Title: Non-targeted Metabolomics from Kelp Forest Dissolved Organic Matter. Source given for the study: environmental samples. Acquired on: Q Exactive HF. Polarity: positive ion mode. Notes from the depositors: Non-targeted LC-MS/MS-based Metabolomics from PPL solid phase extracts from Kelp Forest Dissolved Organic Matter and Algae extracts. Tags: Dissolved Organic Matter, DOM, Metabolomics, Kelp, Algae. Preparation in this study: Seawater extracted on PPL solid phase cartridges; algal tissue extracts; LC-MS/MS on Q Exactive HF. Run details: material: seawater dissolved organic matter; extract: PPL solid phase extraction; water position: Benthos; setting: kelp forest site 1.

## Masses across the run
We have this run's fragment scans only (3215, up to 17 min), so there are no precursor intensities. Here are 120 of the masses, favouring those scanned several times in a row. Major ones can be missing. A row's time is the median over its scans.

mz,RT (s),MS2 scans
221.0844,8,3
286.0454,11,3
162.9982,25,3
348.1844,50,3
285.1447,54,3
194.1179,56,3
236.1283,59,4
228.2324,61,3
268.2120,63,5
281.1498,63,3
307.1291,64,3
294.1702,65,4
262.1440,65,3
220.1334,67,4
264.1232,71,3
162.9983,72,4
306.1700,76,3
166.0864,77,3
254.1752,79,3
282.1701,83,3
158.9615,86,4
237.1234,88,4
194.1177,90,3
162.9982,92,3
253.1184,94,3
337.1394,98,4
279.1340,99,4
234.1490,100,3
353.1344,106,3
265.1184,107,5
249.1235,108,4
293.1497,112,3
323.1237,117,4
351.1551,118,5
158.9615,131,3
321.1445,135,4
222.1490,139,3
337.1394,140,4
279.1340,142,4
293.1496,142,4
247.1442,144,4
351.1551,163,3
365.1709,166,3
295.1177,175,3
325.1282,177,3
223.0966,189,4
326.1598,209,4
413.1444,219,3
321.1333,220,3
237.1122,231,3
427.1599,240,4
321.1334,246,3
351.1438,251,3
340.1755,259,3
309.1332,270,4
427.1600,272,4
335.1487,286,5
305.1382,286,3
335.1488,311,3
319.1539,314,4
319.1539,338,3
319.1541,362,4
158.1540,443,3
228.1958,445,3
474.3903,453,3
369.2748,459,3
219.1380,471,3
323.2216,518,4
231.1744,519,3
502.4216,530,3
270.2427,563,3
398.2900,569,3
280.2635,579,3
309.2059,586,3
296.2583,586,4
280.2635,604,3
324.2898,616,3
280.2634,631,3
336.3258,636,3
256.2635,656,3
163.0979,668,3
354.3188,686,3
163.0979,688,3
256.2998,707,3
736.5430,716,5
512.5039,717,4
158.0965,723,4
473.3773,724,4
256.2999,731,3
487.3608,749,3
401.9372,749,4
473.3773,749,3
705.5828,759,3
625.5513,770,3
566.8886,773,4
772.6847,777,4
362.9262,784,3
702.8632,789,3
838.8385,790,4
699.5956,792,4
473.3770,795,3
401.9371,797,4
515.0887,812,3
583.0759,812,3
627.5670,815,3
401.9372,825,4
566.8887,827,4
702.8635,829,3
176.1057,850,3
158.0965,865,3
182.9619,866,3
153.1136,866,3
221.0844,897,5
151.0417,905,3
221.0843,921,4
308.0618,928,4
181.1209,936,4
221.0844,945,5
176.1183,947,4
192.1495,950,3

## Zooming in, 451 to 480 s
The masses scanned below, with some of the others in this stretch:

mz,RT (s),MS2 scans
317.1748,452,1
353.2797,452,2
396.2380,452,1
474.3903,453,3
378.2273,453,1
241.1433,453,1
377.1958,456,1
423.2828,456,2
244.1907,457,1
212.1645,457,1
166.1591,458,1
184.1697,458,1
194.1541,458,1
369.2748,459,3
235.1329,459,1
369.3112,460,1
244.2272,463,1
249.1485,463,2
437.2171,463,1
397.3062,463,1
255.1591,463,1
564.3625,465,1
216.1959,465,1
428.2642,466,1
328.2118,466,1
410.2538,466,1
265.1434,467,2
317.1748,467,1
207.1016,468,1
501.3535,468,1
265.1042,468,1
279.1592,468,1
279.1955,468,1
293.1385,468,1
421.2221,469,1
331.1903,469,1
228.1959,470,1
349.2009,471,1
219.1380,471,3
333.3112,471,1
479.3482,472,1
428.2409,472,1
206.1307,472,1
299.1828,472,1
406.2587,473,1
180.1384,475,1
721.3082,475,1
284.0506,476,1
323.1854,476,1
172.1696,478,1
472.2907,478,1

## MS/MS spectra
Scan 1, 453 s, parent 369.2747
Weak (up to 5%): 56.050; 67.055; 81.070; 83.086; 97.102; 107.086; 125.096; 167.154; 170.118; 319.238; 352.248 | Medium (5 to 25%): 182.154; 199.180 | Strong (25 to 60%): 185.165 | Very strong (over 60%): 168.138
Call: Tentative composition C20H37N2O4+. Confidence 0.84.
Annotated peaks: 125.096: C8H13O+ | 168.138: C10H18NO+ | 182.154: C11H20NO+ loss of C9H17NO3 | 185.165: C10H21N2O+ loss of C10H16O3 | 199.180: C11H23N2O+ loss of C9H14O3

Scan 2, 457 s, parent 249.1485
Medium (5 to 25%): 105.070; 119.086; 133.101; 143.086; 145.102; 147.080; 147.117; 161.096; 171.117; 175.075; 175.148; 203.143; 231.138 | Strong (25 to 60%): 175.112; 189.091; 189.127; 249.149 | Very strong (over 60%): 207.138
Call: Ion C15H21O3+, likely [M+H]+ of C15H20O3; structure open. Confidence 0.82.
Annotated peaks: 105.070: C8H9+ loss of C7H12O3 | 119.086: C9H11+ loss of C6H10O3 | 133.101: C10H13+ loss of C5H8O3 | 143.086: C11H11+ loss of C4H10O3 | 145.102: C11H13+ loss of C4H8O3 | 147.080: C10H11O+ loss of C5H10O2 | 147.117: C11H15+ loss of C4H6O3 | 161.096: C11H13O+ loss of C4H8O2 | 171.117: C13H15+ loss of C2H6O3 | 175.075: C11H11O2+ loss of C4H10O | 175.112: C12H15O+ loss of C3H6O2 | 189.091: C12H13O2+ loss of C3H8O | 189.127: C13H17O+ loss of C2H4O2 | 203.143: C14H19O+ loss of CH2O2 | 207.138: C13H19O2+ loss of C2H2O | 249.149: C15H21O3+ (precursor)

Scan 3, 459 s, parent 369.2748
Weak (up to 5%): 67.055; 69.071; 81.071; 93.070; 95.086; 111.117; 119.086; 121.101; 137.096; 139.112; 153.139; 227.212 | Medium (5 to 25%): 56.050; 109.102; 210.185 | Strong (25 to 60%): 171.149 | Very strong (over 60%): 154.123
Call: Ion C20H37N2O4+, likely [M+H]+ of C20H36N2O4; structure open. Confidence 0.86.
Annotated peaks: 56.050: C3H6N+ | 69.071: C5H9+ | 109.102: C8H13+ | 154.123: C9H16NO+ | 171.149: C9H19N2O+ loss of C11H18O3 | 210.185: C13H24NO+ loss of C7H13NO3
Structure candidates for C20H36N2O4 [M+H]+, most likely first: NCC1(CC(=O)OCCOC(=O)CC2(CN)CCCCC2)CCCCC1 0.21 | NC(=O)CC1(CNC(=O)CCCCCCCCCC(=O)O)CCCCC1 (in silico) 0.04 | not listed 0.75

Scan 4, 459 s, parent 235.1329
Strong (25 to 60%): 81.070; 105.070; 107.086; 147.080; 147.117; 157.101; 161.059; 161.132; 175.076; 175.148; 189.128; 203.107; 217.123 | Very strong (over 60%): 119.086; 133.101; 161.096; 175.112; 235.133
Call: The ion is C14H19O3+. Confidence 1.00.
Annotated peaks: 81.070: C6H9+ loss of C8H10O3 | 105.070: C8H9+ loss of C6H10O3 | 107.086: C8H11+ loss of C6H8O3 | 119.086: C9H11+ loss of C5H8O3 | 133.101: C10H13+ loss of C4H6O3 | 147.080: C10H11O+ loss of C4H8O2 | 147.117: C11H15+ loss of C3H4O3 | 157.101: C12H13+ loss of C2H6O3 | 161.059: C10H9O2+ loss of C4H10O | 161.096: C11H13O+ loss of C3H6O2 | 161.132: C12H17+ loss of C2H2O3 | 175.076: C11H11O2+ loss of C3H8O | 175.112: C12H15O+ loss of C2H4O2 | 189.128: C13H17O+ loss of CH2O2 | 203.107: C13H15O2+ loss of CH4O | 217.123: C14H17O2+ loss of H2O | 235.133: C14H19O3+ (precursor)

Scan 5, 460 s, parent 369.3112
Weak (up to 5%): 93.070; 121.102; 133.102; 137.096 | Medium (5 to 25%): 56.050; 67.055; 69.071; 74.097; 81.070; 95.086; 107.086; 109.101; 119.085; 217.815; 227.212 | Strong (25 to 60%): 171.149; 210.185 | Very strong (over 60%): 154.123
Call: Ion C21H41N2O3+, likely [M+H]+ of C21H40N2O3; structure open. Confidence 0.81.
Annotated peaks: 56.050: C3H6N+ | 67.055: C5H7+ | 69.071: C5H9+ | 74.097: C4H12N+ | 81.070: C6H9+ | 93.070: C7H9+ | 95.086: C7H11+ | 107.086: C8H11+ | 109.101: C8H13+ | 119.085: C9H11+ | 121.102: C9H13+ | 133.102: C10H13+ | 137.096: C9H13O+ | 154.123: C9H16NO+ | 171.149: C9H19N2O+ loss of C12H22O2 | 210.185: C13H24NO+ loss of C8H17NO2 | 227.212: C13H27N2O+ loss of C8H14O2

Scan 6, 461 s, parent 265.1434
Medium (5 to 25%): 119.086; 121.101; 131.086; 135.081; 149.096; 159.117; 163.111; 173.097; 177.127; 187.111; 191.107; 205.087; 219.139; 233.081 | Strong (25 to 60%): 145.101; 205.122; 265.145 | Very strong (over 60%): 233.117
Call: The ion is C15H21O4+. Confidence 1.00.
Annotated peaks: 119.086: C9H11+ loss of C6H10O4 | 121.101: C9H13+ loss of C6H8O4 | 131.086: C10H11+ loss of C5H10O4 | 135.081: C9H11O+ loss of C6H10O3 | 145.101: C11H13+ loss of C4H8O4 | 149.096: C10H13O+ loss of C5H8O3 | 159.117: C12H15+ loss of C3H6O4 | 163.111: C11H15O+ loss of C4H6O3 | 173.097: C12H13O+ loss of C3H8O3 | 177.127: C12H17O+ loss of C3H4O3 | 187.111: C13H15O+ loss of C2H6O3 | 191.107: C12H15O2+ loss of C3H6O2 | 205.087: C12H13O3+ loss of C3H8O | 205.122: C13H17O2+ loss of C2H4O2 | 219.139: C14H19O2+ loss of CH2O2 | 233.117: C14H17O3+ loss of CH4O | 265.145: C15H21O4+ (precursor)

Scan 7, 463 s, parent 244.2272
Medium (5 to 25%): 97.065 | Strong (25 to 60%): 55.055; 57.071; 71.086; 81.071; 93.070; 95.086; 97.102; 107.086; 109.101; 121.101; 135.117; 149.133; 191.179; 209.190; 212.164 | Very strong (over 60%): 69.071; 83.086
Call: Ion C14H30NO2+, likely [M+H]+ of C14H29NO2; structure open. Confidence 0.82. Class: Fatty Acyls.
Annotated peaks: 55.055: C4H7+ loss of C10H23NO2 | 57.071: C4H9+ loss of C10H21NO2 | 69.071: C5H9+ loss of C9H21NO2 | 71.086: C5H11+ loss of C9H19NO2 | 81.071: C6H9+ | 83.086: C6H11+ loss of C8H19NO2 | 93.070: C7H9+ | 95.086: C7H11+ | 97.065: C6H9O+ | 97.102: C7H13+ loss of C7H17NO2 | 107.086: C8H11+ | 109.101: C8H13+ | 121.101: C9H13+ | 149.133: C11H17+ | 191.179: C14H23+ loss of 2 H2O + NH3 | 209.190: C14H25O+ loss of H2O + NH3

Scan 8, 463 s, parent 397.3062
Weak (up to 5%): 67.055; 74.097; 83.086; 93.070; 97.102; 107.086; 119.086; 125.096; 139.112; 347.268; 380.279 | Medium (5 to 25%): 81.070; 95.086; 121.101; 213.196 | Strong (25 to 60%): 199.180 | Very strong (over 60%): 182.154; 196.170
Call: Ion C22H41N2O4+, likely [M+H]+ of C22H40N2O4; structure open. Confidence 0.83.
Annotated peaks: 74.097: C4H12N+ | 81.070: C6H9+ | 95.086: C7H11+ | 97.102: C7H13+ | 107.086: C8H11+ | 121.101: C9H13+ | 125.096: C8H13O+ | 182.154: C11H20NO+ | 196.170: C12H22NO+ | 199.180: C11H23N2O+ loss of C11H18O3 | 213.196: C12H25N2O+ loss of C10H16O3

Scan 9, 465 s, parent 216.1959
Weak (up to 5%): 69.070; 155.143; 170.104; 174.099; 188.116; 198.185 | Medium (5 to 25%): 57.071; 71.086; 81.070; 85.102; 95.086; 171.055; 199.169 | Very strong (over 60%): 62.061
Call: [M+H]+ of C12H25NO2; best candidate, uncertain: NAE 10:0, CCCCCCCCCC(=O)NCCO. Confidence 0.66. Class: Organonitrogen compounds.
Annotated peaks: 57.071: C4H9+ loss of C8H17NO2 | 62.061: C2H8NO+ loss of C10H18O | 71.086: C5H11+ loss of C7H15NO2 | 81.070: C6H9+ | 85.102: C6H13+ loss of C6H13NO2 | 95.086: C7H11+ | 155.143: C10H19O+ loss of C2H7NO | 198.185: C12H24NO+ loss of H2O | 199.169: C12H23O2+ loss of NH3
Structure candidates for C12H25NO2 [M+H]+, most likely first: NAE 10:0, CCCCCCCCCC(=O)NCCO 0.66 | 1-(2-hydroxyethylamino)dec-1-en-2-ol, CCCCCCCCC(O)=CNCCO 0.03 | not listed 0.31

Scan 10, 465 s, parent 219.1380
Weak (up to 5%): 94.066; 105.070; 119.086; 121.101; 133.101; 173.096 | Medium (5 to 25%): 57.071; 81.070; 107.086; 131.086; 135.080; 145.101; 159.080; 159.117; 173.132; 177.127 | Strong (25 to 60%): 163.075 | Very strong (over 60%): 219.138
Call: The ion is C14H19O2+. Confidence 1.00.
Annotated peaks: 57.071: C4H9+ loss of C10H10O2 | 81.070: C6H9+ loss of C8H10O2 | 105.070: C8H9+ loss of C6H10O2 | 107.086: C8H11+ loss of C6H8O2 | 119.086: C9H11+ loss of C5H8O2 | 121.101: C9H13+ loss of C5H6O2 | 131.086: C10H11+ loss of C4H8O2 | 133.101: C10H13+ loss of C4H6O2 | 135.080: C9H11O+ loss of C5H8O | 145.101: C11H13+ loss of C3H6O2 | 159.080: C11H11O+ loss of C3H8O | 159.117: C12H15+ loss of C2H4O2 | 163.075: C10H11O2+ loss of C4H8 | 173.096: C12H13O+ loss of C2H6O | 173.132: C13H17+ loss of CH2O2 | 177.127: C12H17O+ loss of C2H2O | 219.138: C14H19O2+ (precursor)

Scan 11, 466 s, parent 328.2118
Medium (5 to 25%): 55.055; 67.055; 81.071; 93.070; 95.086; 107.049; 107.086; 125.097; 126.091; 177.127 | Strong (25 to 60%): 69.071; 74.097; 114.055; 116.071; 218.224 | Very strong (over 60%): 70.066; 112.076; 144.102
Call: Tentative composition C17H30NO5+. Confidence 0.84.
Annotated peaks: 55.055: C4H7+ | 67.055: C5H7+ | 69.071: C5H9+ | 70.066: C4H8N+ | 74.097: C4H12N+ | 81.071: C6H9+ | 93.070: C7H9+ | 95.086: C7H11+ | 107.049: C7H7O+ | 107.086: C8H11+ | 112.076: C6H10NO+ | 114.055: C5H8NO2+ | 116.071: C5H10NO2+ | 125.097: C8H13O+ | 126.091: C7H12NO+ | 144.102: C7H14NO2+ loss of C10H16O3 | 177.127: C12H17O+ loss of C5H13NO4

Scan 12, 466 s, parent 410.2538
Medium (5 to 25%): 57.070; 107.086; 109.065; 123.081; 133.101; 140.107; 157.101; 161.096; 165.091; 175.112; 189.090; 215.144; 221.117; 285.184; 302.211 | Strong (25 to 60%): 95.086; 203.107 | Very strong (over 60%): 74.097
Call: The ion is C22H36NO6+. Confidence 0.99.
Annotated peaks: 57.070: C4H9+ | 74.097: C4H12N+ | 95.086: C7H11+ | 107.086: C8H11+ | 109.065: C7H9O+ | 123.081: C8H11O+ | 133.101: C10H13+ | 140.107: C8H14NO+ | 157.101: C12H13+ | 161.096: C11H13O+ | 165.091: C10H13O2+ | 175.112: C12H15O+ | 203.107: C13H15O2+ | 215.144: C15H19O+ loss of C7H17NO5

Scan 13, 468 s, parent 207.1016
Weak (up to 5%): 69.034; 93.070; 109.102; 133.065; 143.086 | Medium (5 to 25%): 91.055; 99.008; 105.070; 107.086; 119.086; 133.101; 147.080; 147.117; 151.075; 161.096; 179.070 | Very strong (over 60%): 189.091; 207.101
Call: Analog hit: Terrecyclic Acid | C=C1C(=O)CC2C3CCC(C(=O)O)C12CC3(C)C | [M+H]+ | delta -42.0470 | -C3H6. That gives C12H14O3 ([M+H]+). Treat the relationship as a lead only.
Annotated peaks: 91.055: C7H7+ loss of C5H8O3 | 93.070: C7H9+ loss of C5H6O3 | 105.070: C8H9+ loss of C4H6O3 | 107.086: C8H11+ loss of C4H4O3 | 119.086: C9H11+ loss of C3H4O3 | 133.065: C9H9O+ loss of C3H6O2 | 133.101: C10H13+ loss of C2H2O3 | 143.086: C11H11+ loss of CH2O2 + H2O | 147.080: C10H11O+ loss of C2H4O2 | 151.075: C9H11O2+ loss of C3H4O | 161.096: C11H13O+ loss of CH2O2 | 179.070: C10H11O3+ loss of C2H4 | 189.091: C12H13O2+ loss of H2O | 207.101: C12H15O3+ (precursor)

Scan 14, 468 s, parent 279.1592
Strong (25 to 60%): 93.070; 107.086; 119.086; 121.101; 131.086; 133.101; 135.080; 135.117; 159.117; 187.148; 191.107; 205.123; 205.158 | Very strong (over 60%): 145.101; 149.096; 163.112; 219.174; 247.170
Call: Ion C16H23O4+, likely [M+H]+ of C16H22O4; structure open. Confidence 0.77.
Annotated peaks: 93.070: C7H9+ loss of C9H14O4 | 107.086: C8H11+ loss of C8H12O4 | 119.086: C9H11+ loss of C7H12O4 | 121.101: C9H13+ loss of C7H10O4 | 131.086: C10H11+ loss of C6H12O4 | 133.101: C10H13+ loss of C6H10O4 | 135.080: C9H11O+ loss of C7H12O3 | 135.117: C10H15+ loss of C6H8O4 | 145.101: C11H13+ loss of C5H10O4 | 149.096: C10H13O+ loss of C6H10O3 | 159.117: C12H15+ loss of C4H8O4 | 163.112: C11H15O+ loss of C5H8O3 | 187.148: C14H19+ loss of C2H4O4 | 191.107: C12H15O2+ loss of C4H8O2 | 205.123: C13H17O2+ loss of C3H6O2 | 205.158: C14H21O+ loss of C2H2O3

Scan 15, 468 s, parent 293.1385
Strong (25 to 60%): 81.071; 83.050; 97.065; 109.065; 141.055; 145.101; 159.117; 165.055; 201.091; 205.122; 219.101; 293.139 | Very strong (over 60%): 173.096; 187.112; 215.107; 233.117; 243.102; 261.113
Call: The ion is C16H21O5+. Confidence 1.00.
Annotated peaks: 81.071: C6H9+ | 83.050: C5H7O+ | 97.065: C6H9O+ loss of C10H12O4 | 109.065: C7H9O+ loss of C9H12O4 | 141.055: C7H9O3+ loss of C9H12O2 | 145.101: C11H13+ loss of C5H8O5 | 159.117: C12H15+ loss of C4H6O5 | 165.055: C9H9O3+ loss of C7H12O2 | 173.096: C12H13O+ loss of C4H8O4 | 187.112: C13H15O+ loss of C3H6O4 | 201.091: C13H13O2+ loss of C3H8O3 | 215.107: C14H15O2+ loss of C2H6O3 | 233.117: C14H17O3+ loss of C2H4O2 | 243.102: C15H15O3+ | 261.113: C15H17O4+ loss of CH4O | 293.139: C16H21O5+ (precursor)

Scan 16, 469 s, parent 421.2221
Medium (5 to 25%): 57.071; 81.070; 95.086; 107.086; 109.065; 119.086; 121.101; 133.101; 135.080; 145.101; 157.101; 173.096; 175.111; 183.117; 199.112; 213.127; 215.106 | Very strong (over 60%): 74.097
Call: Tentative composition C23H33O7+. Confidence 0.80.
Annotated peaks: 57.071: C4H9+ | 81.070: C6H9+ | 95.086: C7H11+ | 107.086: C8H11+ | 109.065: C7H9O+ | 119.086: C9H11+ | 121.101: C9H13+ | 133.101: C10H13+ | 135.080: C9H11O+ | 145.101: C11H13+ | 157.101: C12H13+ | 173.096: C12H13O+ | 183.117: C14H15+ | 199.112: C14H15O+ | 215.106: C14H15O2+

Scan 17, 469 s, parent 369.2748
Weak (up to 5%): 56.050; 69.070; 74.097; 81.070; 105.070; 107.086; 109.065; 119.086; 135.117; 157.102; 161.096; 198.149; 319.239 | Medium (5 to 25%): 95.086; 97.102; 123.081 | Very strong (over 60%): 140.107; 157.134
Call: Ion C20H37N2O4+, likely [M+H]+ of C20H36N2O4; structure open. Confidence 0.89.
Annotated peaks: 74.097: C4H12N+ | 95.086: C7H11+ | 97.102: C7H13+ | 123.081: C8H11O+ | 135.117: C10H15+ | 140.107: C8H14NO+ | 157.134: C8H17N2O+
Structure candidates for C20H36N2O4 [M+H]+, most likely first: NC(=O)C1CCC(CNC(=O)CCCCCCCCCCC(=O)O)CC1 0.20 | not listed 0.80

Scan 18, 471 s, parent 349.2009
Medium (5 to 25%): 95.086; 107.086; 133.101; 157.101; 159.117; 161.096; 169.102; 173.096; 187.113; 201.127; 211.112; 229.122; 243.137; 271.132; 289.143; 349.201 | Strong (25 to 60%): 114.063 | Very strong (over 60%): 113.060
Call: The ion is C20H29O5+. Another ion of the same compound would help confirm this. Confidence 0.96.
Annotated peaks: 95.086: C7H11+ | 107.086: C8H11+ | 113.060: C6H9O2+ | 133.101: C10H13+ | 157.101: C12H13+ loss of C8H16O5 | 159.117: C12H15+ loss of C8H14O5 | 161.096: C11H13O+ loss of C9H16O4 | 169.102: C13H13+ loss of C7H16O5 | 173.096: C12H13O+ loss of C8H16O4 | 187.113: C13H15O+ loss of C7H14O4 | 201.127: C14H17O+ loss of C6H12O4 | 229.122: C15H17O2+ loss of C5H12O3 | 349.201: C20H29O5+ (precursor)

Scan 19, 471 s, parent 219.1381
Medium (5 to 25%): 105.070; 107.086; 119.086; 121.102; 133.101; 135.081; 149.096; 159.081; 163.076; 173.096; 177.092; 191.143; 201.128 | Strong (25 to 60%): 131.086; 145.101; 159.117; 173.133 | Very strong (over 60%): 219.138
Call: The ion is C14H19O2+. Confidence 1.00.
Annotated peaks: 105.070: C8H9+ loss of C6H10O2 | 107.086: C8H11+ loss of C6H8O2 | 119.086: C9H11+ loss of C5H8O2 | 121.102: C9H13+ loss of C5H6O2 | 131.086: C10H11+ loss of C4H8O2 | 133.101: C10H13+ loss of C4H6O2 | 135.081: C9H11O+ loss of C5H8O | 145.101: C11H13+ loss of C3H6O2 | 149.096: C10H13O+ loss of C4H6O | 159.081: C11H11O+ loss of C3H8O | 159.117: C12H15+ loss of C2H4O2 | 163.076: C10H11O2+ loss of C4H8 | 173.096: C12H13O+ loss of C2H6O | 173.133: C13H17+ loss of CH2O2 | 177.092: C11H13O2+ loss of C3H6 | 191.143: C13H19O+ loss of CO | 201.128: C14H17O+ loss of H2O | 219.138: C14H19O2+ (precursor)

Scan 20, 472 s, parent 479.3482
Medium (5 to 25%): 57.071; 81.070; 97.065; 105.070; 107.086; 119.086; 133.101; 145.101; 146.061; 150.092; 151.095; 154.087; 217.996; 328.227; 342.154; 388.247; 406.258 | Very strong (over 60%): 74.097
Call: Tentative composition C27H47N2O5+. Confidence 0.79.
Annotated peaks: 57.071: C4H9+ | 74.097: C4H12N+ | 81.070: C6H9+ | 97.065: C6H9O+ | 105.070: C8H9+ | 107.086: C8H11+ | 119.086: C9H11+ | 133.101: C10H13+ | 145.101: C11H13+ | 146.061: C9H8NO+ | 150.092: C9H12NO+ | 154.087: C8H12NO2+

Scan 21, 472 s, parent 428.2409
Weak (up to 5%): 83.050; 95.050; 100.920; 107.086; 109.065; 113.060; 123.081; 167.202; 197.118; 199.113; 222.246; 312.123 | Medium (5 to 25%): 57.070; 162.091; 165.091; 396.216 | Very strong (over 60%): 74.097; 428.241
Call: Ion C23H35NNaO5+, likely [M+Na]+ of C23H35NO5; structure open. Another ion of the same compound would help confirm this. Confidence 0.77.
Annotated peaks: 57.070: C4H9+ | 74.097: C4H12N+ | 83.050: C5H7O+ | 107.086: C8H11+ | 162.091: C10H12NO+ | 165.091: C10H13O2+ | 396.216: C22H31NNaO4+ loss of CH4O | 428.241: C23H35NNaO5+ (precursor)

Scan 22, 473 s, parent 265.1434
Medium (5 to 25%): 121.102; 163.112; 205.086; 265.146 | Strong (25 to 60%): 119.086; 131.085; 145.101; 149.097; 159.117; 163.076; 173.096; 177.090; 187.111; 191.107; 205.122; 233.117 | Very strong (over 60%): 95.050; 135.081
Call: The ion is C15H21O4+. Confidence 1.00.
Annotated peaks: 95.050: C6H7O+ loss of C9H14O3 | 119.086: C9H11+ loss of C6H10O4 | 121.102: C9H13+ loss of C6H8O4 | 131.085: C10H11+ loss of C5H10O4 | 135.081: C9H11O+ loss of C6H10O3 | 145.101: C11H13+ loss of C4H8O4 | 149.097: C10H13O+ loss of C5H8O3 | 159.117: C12H15+ loss of C3H6O4 | 163.076: C10H11O2+ loss of C5H10O2 | 163.112: C11H15O+ loss of C4H6O3 | 173.096: C12H13O+ loss of C3H8O3 | 191.107: C12H15O2+ loss of C3H6O2 | 205.086: C12H13O3+ loss of C3H8O | 205.122: C13H17O2+ loss of C2H4O2 | 233.117: C14H17O3+ loss of CH4O | 265.146: C15H21O4+ (precursor)

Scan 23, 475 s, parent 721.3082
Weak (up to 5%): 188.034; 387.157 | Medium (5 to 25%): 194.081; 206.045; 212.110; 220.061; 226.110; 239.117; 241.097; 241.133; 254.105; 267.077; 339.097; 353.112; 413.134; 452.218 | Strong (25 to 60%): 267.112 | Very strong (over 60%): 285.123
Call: Candidate ion formulas, none certain: C38H49N4O6S2+ 0.37. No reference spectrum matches.

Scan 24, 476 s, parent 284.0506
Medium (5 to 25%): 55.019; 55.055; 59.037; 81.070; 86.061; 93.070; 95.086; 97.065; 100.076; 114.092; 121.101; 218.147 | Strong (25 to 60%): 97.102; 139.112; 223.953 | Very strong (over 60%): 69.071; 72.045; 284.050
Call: Small ions: 86.061 C4H8NO+, 81.070 C6H9+, 72.045 C3H6NO+, 69.071 C5H9+. No formula scored well. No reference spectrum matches.

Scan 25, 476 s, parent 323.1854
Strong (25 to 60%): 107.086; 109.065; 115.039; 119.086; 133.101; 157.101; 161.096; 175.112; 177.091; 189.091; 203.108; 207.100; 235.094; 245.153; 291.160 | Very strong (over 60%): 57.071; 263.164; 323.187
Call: The ion is C18H27O5+. Confidence 0.98.
Annotated peaks: 57.071: C4H9+ | 107.086: C8H11+ | 109.065: C7H9O+ | 115.039: C5H7O3+ | 119.086: C9H11+ | 133.101: C10H13+ loss of C8H14O5 | 157.101: C12H13+ loss of C6H14O5 | 161.096: C11H13O+ loss of C7H14O4 | 175.112: C12H15O+ loss of C6H12O4 | 177.091: C11H13O2+ loss of C7H14O3 | 189.091: C12H13O2+ loss of C6H14O3 | 203.108: C13H15O2+ loss of C5H12O3 | 263.164: C16H23O3+ loss of C2H4O2 | 291.160: C17H23O4+ loss of CH4O | 323.187: C18H27O5+ (precursor)

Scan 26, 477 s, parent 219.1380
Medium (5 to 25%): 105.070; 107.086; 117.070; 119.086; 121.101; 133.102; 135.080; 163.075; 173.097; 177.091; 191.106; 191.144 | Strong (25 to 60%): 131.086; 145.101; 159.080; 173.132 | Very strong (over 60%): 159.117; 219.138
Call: The ion is C14H19O2+. Confidence 1.00.
Annotated peaks: 105.070: C8H9+ loss of C6H10O2 | 107.086: C8H11+ loss of C6H8O2 | 117.070: C9H9+ loss of C5H10O2 | 119.086: C9H11+ loss of C5H8O2 | 121.101: C9H13+ loss of C5H6O2 | 131.086: C10H11+ loss of C4H8O2 | 133.102: C10H13+ loss of C4H6O2 | 135.080: C9H11O+ loss of C5H8O | 145.101: C11H13+ loss of C3H6O2 | 159.080: C11H11O+ loss of C3H8O | 159.117: C12H15+ loss of C2H4O2 | 163.075: C10H11O2+ loss of C4H8 | 173.097: C12H13O+ loss of C2H6O | 173.132: C13H17+ loss of CH2O2 | 177.091: C11H13O2+ loss of C3H6 | 191.144: C13H19O+ loss of CO | 219.138: C14H19O2+ (precursor)

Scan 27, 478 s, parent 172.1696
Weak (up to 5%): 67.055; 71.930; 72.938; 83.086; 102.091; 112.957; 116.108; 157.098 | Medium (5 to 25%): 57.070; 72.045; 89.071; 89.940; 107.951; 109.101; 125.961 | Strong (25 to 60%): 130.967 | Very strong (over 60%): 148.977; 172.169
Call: Tentative composition C10H22NO+. Much of the strong signal is not assigned to this ion.

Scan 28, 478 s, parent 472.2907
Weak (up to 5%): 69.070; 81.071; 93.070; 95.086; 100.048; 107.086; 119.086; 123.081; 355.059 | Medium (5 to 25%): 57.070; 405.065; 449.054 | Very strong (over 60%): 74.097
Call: Small ions: 74.097 C4H12N+, 57.070 C4H9+. Candidate ion formulas, none certain: C24H42NO8+ 0.66. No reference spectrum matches.

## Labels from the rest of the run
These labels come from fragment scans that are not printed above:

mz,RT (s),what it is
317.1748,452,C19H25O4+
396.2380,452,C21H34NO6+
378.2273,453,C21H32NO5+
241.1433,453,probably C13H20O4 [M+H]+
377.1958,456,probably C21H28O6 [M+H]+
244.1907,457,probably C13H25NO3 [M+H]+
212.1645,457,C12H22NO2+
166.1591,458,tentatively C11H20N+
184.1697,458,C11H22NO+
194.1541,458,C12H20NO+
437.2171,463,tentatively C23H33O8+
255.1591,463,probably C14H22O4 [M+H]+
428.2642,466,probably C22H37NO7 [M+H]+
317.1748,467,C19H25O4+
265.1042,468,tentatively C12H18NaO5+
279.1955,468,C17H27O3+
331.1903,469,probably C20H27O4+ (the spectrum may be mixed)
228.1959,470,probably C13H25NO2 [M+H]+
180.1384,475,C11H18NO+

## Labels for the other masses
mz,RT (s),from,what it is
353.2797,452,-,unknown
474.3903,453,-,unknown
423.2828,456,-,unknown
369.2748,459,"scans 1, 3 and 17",probably C20H36N2O4 [M+H]+
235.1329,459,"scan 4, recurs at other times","C14H19O3+ (perhaps background, or a peak's tail)"
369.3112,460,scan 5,probably C21H40N2O3 [M+H]+
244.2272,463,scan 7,probably C14H29NO2 [M+H]+
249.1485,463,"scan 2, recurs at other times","probably C15H20O3 [M+H]+ (perhaps background, or a peak's tail)"
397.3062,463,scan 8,probably C22H40N2O4 [M+H]+
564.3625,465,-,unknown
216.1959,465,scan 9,"tentatively NAE 10:0, C12H25NO2 [M+H]+"
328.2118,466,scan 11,tentatively C17H30NO5+
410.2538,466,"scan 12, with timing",probably [M+H-H2O]+ of the molecule that gives 428.2642 (C22H37NO7)
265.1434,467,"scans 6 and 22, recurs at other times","C15H21O4+ (perhaps background, or a peak's tail)"
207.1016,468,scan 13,probably C12H14O3 [M+H]+
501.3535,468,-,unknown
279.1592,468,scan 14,probably C16H22O4 [M+H]+
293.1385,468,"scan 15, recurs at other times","C16H21O5+ (perhaps background, or a peak's tail)"
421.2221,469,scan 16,tentatively C23H33O7+
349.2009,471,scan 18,probably C20H29O5+
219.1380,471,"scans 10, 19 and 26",C14H19O2+
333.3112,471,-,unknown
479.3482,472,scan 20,tentatively C27H47N2O5+
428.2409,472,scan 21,probably C23H35NO5 [M+Na]+
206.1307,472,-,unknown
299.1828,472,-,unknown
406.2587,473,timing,probably [M+H]+ of the molecule that gives 428.2409 (C23H35NO5)
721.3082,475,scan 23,unknown
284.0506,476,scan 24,unknown
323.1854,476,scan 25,C18H27O5+
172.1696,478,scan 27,tentatively C10H22NO+ (the spectrum may be mixed)
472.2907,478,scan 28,unknown

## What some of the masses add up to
- At 466 s, 2 masses probably come from one molecule, C22H37NO7: 428.2642 [M+H]+ and 410.2538 [M+H-H2O]+.
- At 472 s, 2 masses probably come from one molecule, C23H35NO5: 428.2409 [M+Na]+ and 406.2587 [M+H]+.